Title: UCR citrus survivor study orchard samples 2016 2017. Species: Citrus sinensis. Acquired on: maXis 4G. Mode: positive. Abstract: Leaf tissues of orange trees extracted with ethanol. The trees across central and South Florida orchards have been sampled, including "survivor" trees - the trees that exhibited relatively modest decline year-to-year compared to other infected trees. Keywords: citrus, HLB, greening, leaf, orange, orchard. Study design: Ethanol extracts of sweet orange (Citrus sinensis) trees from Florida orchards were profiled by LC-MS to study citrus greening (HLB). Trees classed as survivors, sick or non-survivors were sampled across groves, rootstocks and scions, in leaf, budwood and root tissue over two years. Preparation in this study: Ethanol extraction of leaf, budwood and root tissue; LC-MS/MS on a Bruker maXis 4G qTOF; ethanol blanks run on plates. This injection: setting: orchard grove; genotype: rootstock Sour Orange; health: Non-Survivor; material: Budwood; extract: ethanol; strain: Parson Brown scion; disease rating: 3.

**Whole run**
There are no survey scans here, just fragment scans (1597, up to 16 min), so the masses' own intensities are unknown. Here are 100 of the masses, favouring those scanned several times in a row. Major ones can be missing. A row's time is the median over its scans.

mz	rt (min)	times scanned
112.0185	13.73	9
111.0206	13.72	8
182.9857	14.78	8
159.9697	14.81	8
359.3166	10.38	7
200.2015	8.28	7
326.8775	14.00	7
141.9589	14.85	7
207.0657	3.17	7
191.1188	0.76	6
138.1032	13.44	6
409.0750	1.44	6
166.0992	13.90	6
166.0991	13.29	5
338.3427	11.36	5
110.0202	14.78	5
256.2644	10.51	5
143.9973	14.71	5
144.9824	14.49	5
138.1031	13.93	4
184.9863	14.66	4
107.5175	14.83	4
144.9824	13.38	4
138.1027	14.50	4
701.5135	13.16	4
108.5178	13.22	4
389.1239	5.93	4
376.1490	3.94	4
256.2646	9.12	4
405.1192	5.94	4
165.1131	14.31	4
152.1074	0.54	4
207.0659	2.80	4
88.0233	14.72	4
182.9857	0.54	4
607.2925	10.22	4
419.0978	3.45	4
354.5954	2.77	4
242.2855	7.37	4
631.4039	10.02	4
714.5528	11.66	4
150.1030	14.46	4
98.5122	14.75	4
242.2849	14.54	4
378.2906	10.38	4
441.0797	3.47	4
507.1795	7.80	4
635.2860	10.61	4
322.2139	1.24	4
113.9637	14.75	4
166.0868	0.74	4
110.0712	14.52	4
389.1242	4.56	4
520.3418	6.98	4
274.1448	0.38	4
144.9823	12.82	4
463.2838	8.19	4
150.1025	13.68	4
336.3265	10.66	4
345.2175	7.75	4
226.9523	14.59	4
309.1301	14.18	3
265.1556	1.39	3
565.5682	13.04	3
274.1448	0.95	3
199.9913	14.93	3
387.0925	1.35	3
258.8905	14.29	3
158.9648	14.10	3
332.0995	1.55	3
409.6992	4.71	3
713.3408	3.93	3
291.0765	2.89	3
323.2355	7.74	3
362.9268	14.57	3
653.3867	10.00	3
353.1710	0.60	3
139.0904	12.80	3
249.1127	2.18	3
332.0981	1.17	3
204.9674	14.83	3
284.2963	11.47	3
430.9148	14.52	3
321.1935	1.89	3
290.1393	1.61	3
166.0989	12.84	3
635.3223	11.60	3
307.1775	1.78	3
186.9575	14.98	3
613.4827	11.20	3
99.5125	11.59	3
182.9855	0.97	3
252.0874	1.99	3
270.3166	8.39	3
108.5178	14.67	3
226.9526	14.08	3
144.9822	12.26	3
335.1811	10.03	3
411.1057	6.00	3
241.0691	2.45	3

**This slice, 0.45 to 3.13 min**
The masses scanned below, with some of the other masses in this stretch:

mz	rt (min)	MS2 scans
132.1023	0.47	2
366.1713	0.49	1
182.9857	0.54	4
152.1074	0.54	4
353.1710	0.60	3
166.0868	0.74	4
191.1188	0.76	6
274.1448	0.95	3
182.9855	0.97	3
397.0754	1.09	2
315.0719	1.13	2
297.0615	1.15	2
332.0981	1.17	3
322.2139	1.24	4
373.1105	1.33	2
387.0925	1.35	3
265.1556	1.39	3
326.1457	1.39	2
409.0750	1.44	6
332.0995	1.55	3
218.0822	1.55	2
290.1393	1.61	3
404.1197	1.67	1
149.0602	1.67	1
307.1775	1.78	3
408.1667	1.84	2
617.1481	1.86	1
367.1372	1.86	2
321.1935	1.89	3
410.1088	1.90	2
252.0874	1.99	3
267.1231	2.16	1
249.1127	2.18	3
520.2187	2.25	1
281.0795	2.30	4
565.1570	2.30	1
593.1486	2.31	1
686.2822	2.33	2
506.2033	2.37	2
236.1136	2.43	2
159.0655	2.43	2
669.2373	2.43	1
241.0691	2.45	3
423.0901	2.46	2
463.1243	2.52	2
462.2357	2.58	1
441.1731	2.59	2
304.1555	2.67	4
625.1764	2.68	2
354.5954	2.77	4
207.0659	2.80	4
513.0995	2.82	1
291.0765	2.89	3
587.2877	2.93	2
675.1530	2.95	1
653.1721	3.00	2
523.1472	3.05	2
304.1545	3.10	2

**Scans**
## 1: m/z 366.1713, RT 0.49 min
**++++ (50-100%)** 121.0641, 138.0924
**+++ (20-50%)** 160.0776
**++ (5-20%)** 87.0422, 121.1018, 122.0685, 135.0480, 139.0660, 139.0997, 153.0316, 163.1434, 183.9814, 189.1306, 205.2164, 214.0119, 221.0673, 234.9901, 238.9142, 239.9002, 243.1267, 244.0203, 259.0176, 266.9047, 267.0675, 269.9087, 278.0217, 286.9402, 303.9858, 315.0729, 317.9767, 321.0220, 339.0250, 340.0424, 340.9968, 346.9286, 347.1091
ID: Tentative composition C22H24NO4+. A better scan would help confirm this. (p = 0.75).
Peaks:
- m/z 121.0641 C8H9O+
- m/z 121.1018 C9H13+
- m/z 138.0924 C8H12NO+

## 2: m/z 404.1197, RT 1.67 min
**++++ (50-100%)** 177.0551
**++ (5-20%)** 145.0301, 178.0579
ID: Likely O-Feruloylgalactaric acid, COc1cc(C=CC(=O)OC(C(=O)O)C(O)C(O)C(O)C(=O)O)ccc1O (C16H18O11, [M+NH4]+). (p = 0.82). Class: Organooxygen compounds.
Ranked candidates for C16H18O11 [M+NH4]+:
- 82% O-Feruloylgalactaric acid, COc1cc(C=CC(=O)OC(C(=O)O)C(O)C(O)C(O)C(=O)O)ccc1O
- 18% not listed
Peaks:
- m/z 177.0551 C10H9O3+ feruloyl acylium

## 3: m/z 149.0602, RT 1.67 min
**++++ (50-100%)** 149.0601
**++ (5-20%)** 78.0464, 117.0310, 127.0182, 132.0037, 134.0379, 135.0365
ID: Tentative composition C9H9O2+. A better scan would help confirm this.

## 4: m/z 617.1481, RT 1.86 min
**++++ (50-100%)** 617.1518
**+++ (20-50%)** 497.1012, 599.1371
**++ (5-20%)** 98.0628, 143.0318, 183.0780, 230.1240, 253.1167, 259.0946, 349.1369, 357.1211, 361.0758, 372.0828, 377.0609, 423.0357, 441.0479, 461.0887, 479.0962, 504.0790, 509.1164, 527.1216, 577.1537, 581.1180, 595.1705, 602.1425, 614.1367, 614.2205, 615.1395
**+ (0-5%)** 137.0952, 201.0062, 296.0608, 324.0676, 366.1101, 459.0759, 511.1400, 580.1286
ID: The ion is C27H30NaO15+. (p = 0.91).
Ranked candidates for C27H30O15 [M+Na]+:
- 18% Vicenin 2, O=c1cc(-c2ccc(O)cc2)oc2c(C3OC(CO)C(O)C(O)C3O)c(O)c(C3OC(CO)C(O)C(O)C3O)c(O)c12
- 5% O=c1c(-c2ccc(O)cc2)coc2c(C3OC(CO)C(O)C(O)C3O)c(O)c(C3OC(CO)C(O)C(O)C3O)c(O)c12
- 77% not listed
Peaks:
- m/z 137.0952 C9H13O+
- m/z 143.0318 C4H8NaO4+
- m/z 183.0780 C11H12NaO+
- m/z 377.0609 C19H14NaO7+
- m/z 423.0357 C12H16NaO15+
- m/z 497.1012 C23H22NaO11+
- m/z 527.1216 C26H23O12+
- m/z 599.1371 C27H28NaO14+ (H2O lost)
- m/z 617.1518 precursor

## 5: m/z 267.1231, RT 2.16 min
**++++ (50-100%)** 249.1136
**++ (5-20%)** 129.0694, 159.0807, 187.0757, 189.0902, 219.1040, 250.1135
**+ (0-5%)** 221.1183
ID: Likely formula C14H18O5 ([M+H]+, ion C14H19O5+). (p = 0.92).
Peaks:
- m/z 129.0694 C10H9+
- m/z 159.0807 C11H11O+
- m/z 187.0757 C12H11O2+
- m/z 189.0902 C12H13O2+ (C2H6O3 lost)
- m/z 221.1183 C13H17O3+ (CH2O2 lost)
- m/z 249.1136 C14H17O4+ (H2O lost)

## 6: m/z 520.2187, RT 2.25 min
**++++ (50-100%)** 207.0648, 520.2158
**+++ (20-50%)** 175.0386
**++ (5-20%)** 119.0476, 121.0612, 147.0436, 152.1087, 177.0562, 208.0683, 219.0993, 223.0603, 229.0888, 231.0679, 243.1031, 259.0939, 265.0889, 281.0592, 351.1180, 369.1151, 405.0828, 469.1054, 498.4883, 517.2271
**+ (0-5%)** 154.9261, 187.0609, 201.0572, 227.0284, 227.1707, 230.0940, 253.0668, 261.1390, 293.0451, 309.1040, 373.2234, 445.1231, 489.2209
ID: Likely formula C26H33NO10 ([M+H]+, ion C26H34NO10+). (p = 0.92). Class: Cinnamic acids and derivatives. A better scan would help confirm this.
Ranked candidates for C26H33NO10 [M+H]+:
- 19% CNCCc1ccc(OC2OC(COC(=O)C=Cc3cc(OC)c(O)c(OC)c3)C(O)C(O)C2O)cc1 (in silico)
- 81% not listed
Peaks:
- m/z 119.0476 C8H7O+
- m/z 147.0436 C9H7O2+
- m/z 175.0386 C10H7O3+
- m/z 187.0609 C8H11O5+
- m/z 207.0648 C11H11O4+
- m/z 219.0993 C13H15O3+
- m/z 223.0603 C11H11O5+
- m/z 259.0939 C15H15O4+
- m/z 369.1151 C17H21O9+
- m/z 405.0828 C19H17O10+
- m/z 520.2158 precursor

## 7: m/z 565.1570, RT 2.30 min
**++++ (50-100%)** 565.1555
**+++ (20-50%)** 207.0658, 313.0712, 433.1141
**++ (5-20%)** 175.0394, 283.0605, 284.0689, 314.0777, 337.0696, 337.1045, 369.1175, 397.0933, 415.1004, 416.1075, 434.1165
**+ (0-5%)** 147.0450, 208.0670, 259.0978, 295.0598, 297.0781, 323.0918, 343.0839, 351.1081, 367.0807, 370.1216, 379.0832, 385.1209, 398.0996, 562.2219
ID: The ion is C26H29O14+. (p = 1.00).
Peaks:
- m/z 147.0450 C9H7O2+
- m/z 175.0394 C10H7O3+
- m/z 207.0658 C11H11O4+
- m/z 259.0978 C15H15O4+
- m/z 283.0605 C16H11O5+
- m/z 295.0598 C17H11O5+
- m/z 313.0712 C17H13O6+
- m/z 323.0918 C19H15O5+
- m/z 337.0696 C19H13O6+
- m/z 337.1045 C20H17O5+
- m/z 343.0839 C11H19O12+
- m/z 351.1081 C17H19O8+
- m/z 367.0807 C20H15O7+
- m/z 369.1175 C17H21O9+
- m/z 379.0832 C14H19O12+
- m/z 397.0933 C21H17O8+
- m/z 415.1004 C21H19O9+
- m/z 433.1141 C21H21O10+
- m/z 565.1555 precursor

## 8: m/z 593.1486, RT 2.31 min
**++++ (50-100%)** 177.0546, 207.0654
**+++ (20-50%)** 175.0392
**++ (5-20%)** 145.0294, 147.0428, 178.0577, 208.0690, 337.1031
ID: Likely formula C27H28O15 ([M+H]+, ion C27H29O15+). (p = 0.95). Class: Organooxygen compounds.
Peaks:
- m/z 145.0294 C9H5O2+
- m/z 147.0428 C9H7O2+
- m/z 175.0392 C10H7O3+
- m/z 177.0546 C10H9O3+
- m/z 207.0654 C11H11O4+

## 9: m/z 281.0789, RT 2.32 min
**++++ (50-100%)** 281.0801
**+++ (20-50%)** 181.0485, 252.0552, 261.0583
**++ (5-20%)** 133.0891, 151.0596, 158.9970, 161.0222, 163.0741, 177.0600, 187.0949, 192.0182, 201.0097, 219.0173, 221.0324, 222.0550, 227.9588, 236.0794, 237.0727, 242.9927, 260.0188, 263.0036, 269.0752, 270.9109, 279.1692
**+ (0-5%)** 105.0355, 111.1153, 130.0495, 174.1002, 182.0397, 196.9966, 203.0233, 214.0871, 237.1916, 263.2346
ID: The ion is C15H14NaO4+. This ion alone may not settle the call.

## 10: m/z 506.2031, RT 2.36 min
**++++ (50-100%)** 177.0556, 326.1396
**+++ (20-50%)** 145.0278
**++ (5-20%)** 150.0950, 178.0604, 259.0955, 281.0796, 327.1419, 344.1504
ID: Likely formula C25H31NO10 ([M+H]+, ion C25H32NO10+). (p = 0.98). Class: Fatty Acyls.
Peaks:
- m/z 145.0278 C9H5O2+
- m/z 177.0556 C10H9O3+
- m/z 259.0955 C15H15O4+
- m/z 281.0796 C17H13O4+
- m/z 326.1396 C19H20NO4+
- m/z 344.1504 C19H22NO5+

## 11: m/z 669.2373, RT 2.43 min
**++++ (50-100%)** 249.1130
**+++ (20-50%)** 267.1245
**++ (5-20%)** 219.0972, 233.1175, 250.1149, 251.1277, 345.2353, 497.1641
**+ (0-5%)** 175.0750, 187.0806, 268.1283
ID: Likely formula C31H40O16 ([M+H]+, ion C31H41O16+). (p = 0.93).
Ranked candidates for C31H40O16 [M+H]+:
- 16% COc1cc(C2c3c(cc(OC)c(O)c3OC)CC(CO)C2COC2OC(COC(=O)CC(=O)O)C(O)C(O)C2O)cc(OC)c1O (in silico)
- 4% COc1cc(C2c3c(cc(OC)c(O)c3OC)CC(COC3OC(COC(=O)CC(=O)O)C(O)C(O)C3O)C2CO)cc(OC)c1O (in silico)
- 80% not listed
Peaks:
- m/z 175.0750 C11H11O2+
- m/z 233.1175 C14H17O3+
- m/z 249.1130 C14H17O4+
- m/z 251.1277 C14H19O4+
- m/z 267.1245 C14H19O5+
- m/z 497.1641 C23H29O12+

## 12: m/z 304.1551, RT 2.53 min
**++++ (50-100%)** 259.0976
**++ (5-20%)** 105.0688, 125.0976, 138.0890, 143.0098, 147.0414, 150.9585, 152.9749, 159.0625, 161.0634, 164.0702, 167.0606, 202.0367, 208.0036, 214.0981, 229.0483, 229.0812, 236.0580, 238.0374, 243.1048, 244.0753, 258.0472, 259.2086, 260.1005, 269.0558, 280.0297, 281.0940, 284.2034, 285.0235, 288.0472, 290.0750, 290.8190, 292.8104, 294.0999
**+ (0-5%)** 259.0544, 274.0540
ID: Tentative composition C17H22NO4+. A better scan would help confirm this. (p = 0.79).
Peaks:
- m/z 105.0688 C8H9+
- m/z 164.0702 C9H10NO2+
- m/z 259.0976 C15H15O4+ (C2H7N lost)

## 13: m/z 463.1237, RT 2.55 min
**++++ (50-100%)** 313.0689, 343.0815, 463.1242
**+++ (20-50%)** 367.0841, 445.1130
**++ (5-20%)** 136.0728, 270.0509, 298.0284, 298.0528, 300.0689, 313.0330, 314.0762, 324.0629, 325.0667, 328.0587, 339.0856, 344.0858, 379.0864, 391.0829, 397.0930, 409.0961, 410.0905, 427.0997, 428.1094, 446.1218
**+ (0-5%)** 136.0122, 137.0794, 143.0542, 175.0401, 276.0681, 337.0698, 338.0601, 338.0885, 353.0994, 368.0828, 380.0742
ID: The ion is C22H23O11+. (p = 1.00). Class: Flavonoids.
Peaks:
- m/z 137.0794 C5H13O4+
- m/z 175.0401 C10H7O3+
- m/z 313.0330 C16H9O7+
- m/z 313.0689 C17H13O6+
- m/z 337.0698 C19H13O6+
- m/z 339.0856 C19H15O6+
- m/z 343.0815 C18H15O7+
- m/z 353.0994 C20H17O6+
- m/z 391.0829 C22H15O7+
- m/z 397.0930 C21H17O8+
- m/z 427.0997 C22H19O9+ (2 H2O lost)
- m/z 445.1130 C22H21O10+ (H2O lost)
- m/z 463.1242 precursor

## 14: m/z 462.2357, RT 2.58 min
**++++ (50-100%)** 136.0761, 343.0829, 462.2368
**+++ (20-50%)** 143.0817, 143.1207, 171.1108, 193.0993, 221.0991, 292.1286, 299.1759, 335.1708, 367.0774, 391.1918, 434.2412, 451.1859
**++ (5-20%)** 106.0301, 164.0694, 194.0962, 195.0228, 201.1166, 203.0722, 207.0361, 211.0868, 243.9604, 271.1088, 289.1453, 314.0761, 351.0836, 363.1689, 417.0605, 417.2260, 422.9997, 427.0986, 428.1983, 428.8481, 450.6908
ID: Likely formula C22H31N5O6 ([M+H]+, ion C22H32N5O6+). (p = 0.92). Class: Carboxylic acids and derivatives. A better scan would help confirm this.
Peaks:
- m/z 136.0761 C8H10NO+
- m/z 143.0817 C6H11N2O2+
- m/z 164.0694 C9H10NO2+
- m/z 193.0993 C15H13+
- m/z 194.0962 C14H12N+
- m/z 207.0361 C4H7N4O6+
- m/z 211.0868 C13H11N2O+
- m/z 271.1088 C15H15N2O3+
- m/z 292.1286 C14H18N3O4+
- m/z 299.1759 C18H23N2O2+
- m/z 335.1708 C16H23N4O4+
- m/z 434.2412 C21H32N5O5+ (CO lost)
- m/z 462.2368 precursor

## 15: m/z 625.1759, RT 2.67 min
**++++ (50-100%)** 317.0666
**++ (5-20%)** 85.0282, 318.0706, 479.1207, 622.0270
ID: [M+H]+ of isorhamnetin-3-O-rutinoside (C28H32O16); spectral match. COc1cc(-c2oc3cc(O)cc(O)c3c(=O)c2OC2OC(COC3OC(C)C(O)C(O)C3O)C(O)C(O)C2O)ccc1O Alternative with the same formula: Isorhamnetin 3-O-neohesperidoside (COc1cc(-c2oc3cc(O)cc(O)c3c(=O)c2OC2OC(CO)C(O)C(O)C2OC2OC(C)C(O)C(O)C2O)ccc1O). Belongs to Phenylpropanoids and polyketides > Flavonoids.
Peaks:
- m/z 85.0282 C4H5O2+
- m/z 317.0666 C16H13O7+
- m/z 479.1207 C22H23O12+

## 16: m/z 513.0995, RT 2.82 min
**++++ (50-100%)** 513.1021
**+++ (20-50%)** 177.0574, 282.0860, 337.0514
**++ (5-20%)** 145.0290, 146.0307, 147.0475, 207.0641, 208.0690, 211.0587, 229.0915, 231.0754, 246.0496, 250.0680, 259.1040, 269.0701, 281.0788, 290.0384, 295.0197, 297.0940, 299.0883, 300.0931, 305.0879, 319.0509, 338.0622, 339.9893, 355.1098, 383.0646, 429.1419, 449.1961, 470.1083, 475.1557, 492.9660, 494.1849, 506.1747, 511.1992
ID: The ion is C23H22NaO12+. This ion alone may not settle the call.

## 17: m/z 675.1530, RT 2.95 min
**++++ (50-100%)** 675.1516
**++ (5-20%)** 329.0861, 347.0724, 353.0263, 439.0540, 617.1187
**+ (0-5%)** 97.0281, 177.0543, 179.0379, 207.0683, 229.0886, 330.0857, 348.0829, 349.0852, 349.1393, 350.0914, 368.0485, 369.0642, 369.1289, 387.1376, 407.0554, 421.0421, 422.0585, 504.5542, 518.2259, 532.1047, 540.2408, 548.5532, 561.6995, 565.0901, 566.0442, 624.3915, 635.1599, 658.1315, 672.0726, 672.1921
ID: [M+Na]+ of C29H32O17; a weak lead is COc1cc(-c2oc3c(OC)c(O)cc(O)c3c(=O)c2OC2OC(COC(=O)CC(C)(O)CC(=O)O)C(O)C(O)C2O)ccc1O or something close to it. (p = 0.51).
Ranked candidates for C29H32O17 [M+Na]+:
- 31% COc1cc(-c2oc3c(OC)c(O)cc(O)c3c(=O)c2OC2OC(COC(=O)CC(C)(O)CC(=O)O)C(O)C(O)C2O)ccc1O
- 69% not listed
Peaks:
- m/z 97.0281 C5H5O2+
- m/z 177.0543 C10H9O3+
- m/z 349.1393 C20H22NaO4+
- m/z 407.0554 C16H16NaO11+
- m/z 439.0540 C18H15O13+
- m/z 675.1516 precursor

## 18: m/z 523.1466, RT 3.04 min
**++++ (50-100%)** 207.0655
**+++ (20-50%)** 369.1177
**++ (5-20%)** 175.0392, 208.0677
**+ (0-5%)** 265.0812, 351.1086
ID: Likely formula C24H26O13 ([M+H]+, ion C24H27O13+). (p = 0.99). Class: Organooxygen compounds.
Peaks:
- m/z 175.0392 C10H7O3+
- m/z 207.0655 C11H11O4+
- m/z 351.1086 C17H19O8+
- m/z 369.1177 C17H21O9+

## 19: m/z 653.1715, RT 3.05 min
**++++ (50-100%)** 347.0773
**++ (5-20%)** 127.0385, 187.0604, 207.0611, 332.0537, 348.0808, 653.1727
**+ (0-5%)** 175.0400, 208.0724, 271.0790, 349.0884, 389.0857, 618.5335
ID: Comes out with scan 17, and the two masses fit one molecule, C29H32O17, as [M+Na]+ there and [M+H]+ here. So this ion is probably C29H33O17+.
Ranked candidates for C29H32O17 [M+H]+:
- 29% COc1cc(-c2oc3c(OC)c(O)cc(O)c3c(=O)c2OC2OC(COC(=O)CC(C)(O)CC(=O)O)C(O)C(O)C2O)ccc1O
- 7% COc1cc(-c2oc3cc(O)c(OC)c(O)c3c(=O)c2OC2OC(COC(=O)CC(C)(O)CC(=O)O)C(O)C(O)C2O)ccc1O (in silico)
- 64% not listed
Peaks:
- m/z 127.0385 C6H7O3+
- m/z 175.0400 C10H7O3+
- m/z 187.0604 C8H11O5+
- m/z 271.0790 C12H15O7+
- m/z 347.0773 C17H15O8+
- m/z 389.0857 C19H17O9+
- m/z 653.1727 precursor

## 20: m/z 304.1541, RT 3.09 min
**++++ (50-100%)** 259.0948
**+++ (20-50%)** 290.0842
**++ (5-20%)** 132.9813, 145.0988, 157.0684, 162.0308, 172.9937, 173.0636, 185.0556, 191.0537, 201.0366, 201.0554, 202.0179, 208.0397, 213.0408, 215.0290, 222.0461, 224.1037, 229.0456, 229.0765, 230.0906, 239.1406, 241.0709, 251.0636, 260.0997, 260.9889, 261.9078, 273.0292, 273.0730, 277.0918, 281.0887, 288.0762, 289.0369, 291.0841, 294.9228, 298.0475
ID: Tentative composition C17H22NO4+. Much of the strong signal is not assigned to this ion.

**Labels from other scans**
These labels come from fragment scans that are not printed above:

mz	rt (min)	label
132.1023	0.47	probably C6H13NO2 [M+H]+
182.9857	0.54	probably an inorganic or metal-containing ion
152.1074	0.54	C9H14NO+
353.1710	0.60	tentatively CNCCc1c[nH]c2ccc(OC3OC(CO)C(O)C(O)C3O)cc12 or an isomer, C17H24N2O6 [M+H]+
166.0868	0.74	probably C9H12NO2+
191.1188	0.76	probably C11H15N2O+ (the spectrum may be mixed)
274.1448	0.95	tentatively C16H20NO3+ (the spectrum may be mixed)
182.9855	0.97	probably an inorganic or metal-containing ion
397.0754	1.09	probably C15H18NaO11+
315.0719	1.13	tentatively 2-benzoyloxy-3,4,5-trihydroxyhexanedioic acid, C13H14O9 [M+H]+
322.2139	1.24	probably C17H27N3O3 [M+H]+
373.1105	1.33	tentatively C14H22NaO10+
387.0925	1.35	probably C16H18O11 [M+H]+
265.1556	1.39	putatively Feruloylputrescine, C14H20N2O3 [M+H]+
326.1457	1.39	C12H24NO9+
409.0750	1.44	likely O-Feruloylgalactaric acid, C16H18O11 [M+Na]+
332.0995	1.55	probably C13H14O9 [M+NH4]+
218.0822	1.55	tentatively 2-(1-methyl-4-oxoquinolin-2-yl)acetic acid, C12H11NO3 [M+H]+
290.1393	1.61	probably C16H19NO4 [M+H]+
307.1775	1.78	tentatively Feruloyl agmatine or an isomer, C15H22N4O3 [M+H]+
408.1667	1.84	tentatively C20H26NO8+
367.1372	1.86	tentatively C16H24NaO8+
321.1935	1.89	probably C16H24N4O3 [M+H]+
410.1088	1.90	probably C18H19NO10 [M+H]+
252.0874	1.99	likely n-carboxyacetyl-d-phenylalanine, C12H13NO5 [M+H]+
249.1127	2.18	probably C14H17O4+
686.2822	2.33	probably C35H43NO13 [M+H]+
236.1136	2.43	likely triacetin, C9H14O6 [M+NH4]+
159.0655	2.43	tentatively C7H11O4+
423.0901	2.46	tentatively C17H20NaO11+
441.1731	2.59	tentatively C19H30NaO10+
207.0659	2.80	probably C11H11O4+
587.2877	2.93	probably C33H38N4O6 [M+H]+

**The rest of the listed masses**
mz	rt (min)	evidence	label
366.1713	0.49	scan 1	tentatively C22H24NO4+
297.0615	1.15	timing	probably [M+H-H2O]+ of the molecule that gives 315.0719 (C13H14O9)
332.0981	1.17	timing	probably [M+NH4]+ of the molecule that gives 315.0719 (C13H14O9)
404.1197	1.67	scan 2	likely O-Feruloylgalactaric acid, C16H18O11 [M+NH4]+
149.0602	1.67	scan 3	tentatively C9H9O2+
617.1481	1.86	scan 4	C27H30NaO15+
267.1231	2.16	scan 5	probably C14H18O5 [M+H]+
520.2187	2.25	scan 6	probably C26H33NO10 [M+H]+
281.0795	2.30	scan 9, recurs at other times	probably C15H14NaO4+ (perhaps background, or a peak's tail)
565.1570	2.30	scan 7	C26H29O14+
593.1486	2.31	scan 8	probably C27H28O15 [M+H]+
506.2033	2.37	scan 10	probably C25H31NO10 [M+H]+
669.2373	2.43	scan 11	probably C31H40O16 [M+H]+
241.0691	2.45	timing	probably [M+Na]+ of the molecule that gives 236.1136 (likely triacetin)
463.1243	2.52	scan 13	C22H23O11+
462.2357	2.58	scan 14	probably C22H31N5O6 [M+H]+
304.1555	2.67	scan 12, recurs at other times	tentatively C17H22NO4+ (perhaps background, or a peak's tail)
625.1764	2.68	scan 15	putatively isorhamnetin-3-O-rutinoside or an isomer, C28H32O16 [M+H]+
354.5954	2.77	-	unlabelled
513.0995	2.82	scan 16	probably C23H22NaO12+
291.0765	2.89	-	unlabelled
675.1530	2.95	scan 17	tentatively COc1cc(-c2oc3c(OC)c(O)cc(O)c3c(=O)c2OC2OC(COC(=O)CC(C)(O)CC(=O)O)C(O)C(O)C2O)ccc1O or an isomer, C29H32O17 [M+Na]+
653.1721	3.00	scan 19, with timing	probably [M+H]+ of the molecule that gives 675.1530 (C29H32O17)
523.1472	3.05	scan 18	probably C24H26O13 [M+H]+
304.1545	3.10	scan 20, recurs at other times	tentatively C17H22NO4+ (the spectrum may be mixed) (perhaps background, or a peak's tail)

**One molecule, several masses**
- At 1.13 min, 3 masses probably come from one molecule, tentatively 2-benzoyloxy-3,4,5-trihydroxyhexanedioic acid (C13H14O9): 315.0719 [M+H]+, 332.0981 [M+NH4]+ and 297.0615 [M+H-H2O]+.
- At 2.43 min, 2 masses probably come from one molecule, likely triacetin (C9H14O6): 236.1136 [M+NH4]+ and 241.0691 [M+Na]+.
- At 2.95 min, 2 masses probably come from one molecule, tentatively COc1cc(-c2oc3c(OC)c(O)cc(O)c3c(=O)c2OC2OC(COC(=O)CC(C)(O)CC(=O)O)C(O)C(O)C2O)ccc1O or an isomer (C29H32O17): 675.1530 [M+Na]+ and 653.1721 [M+H]+.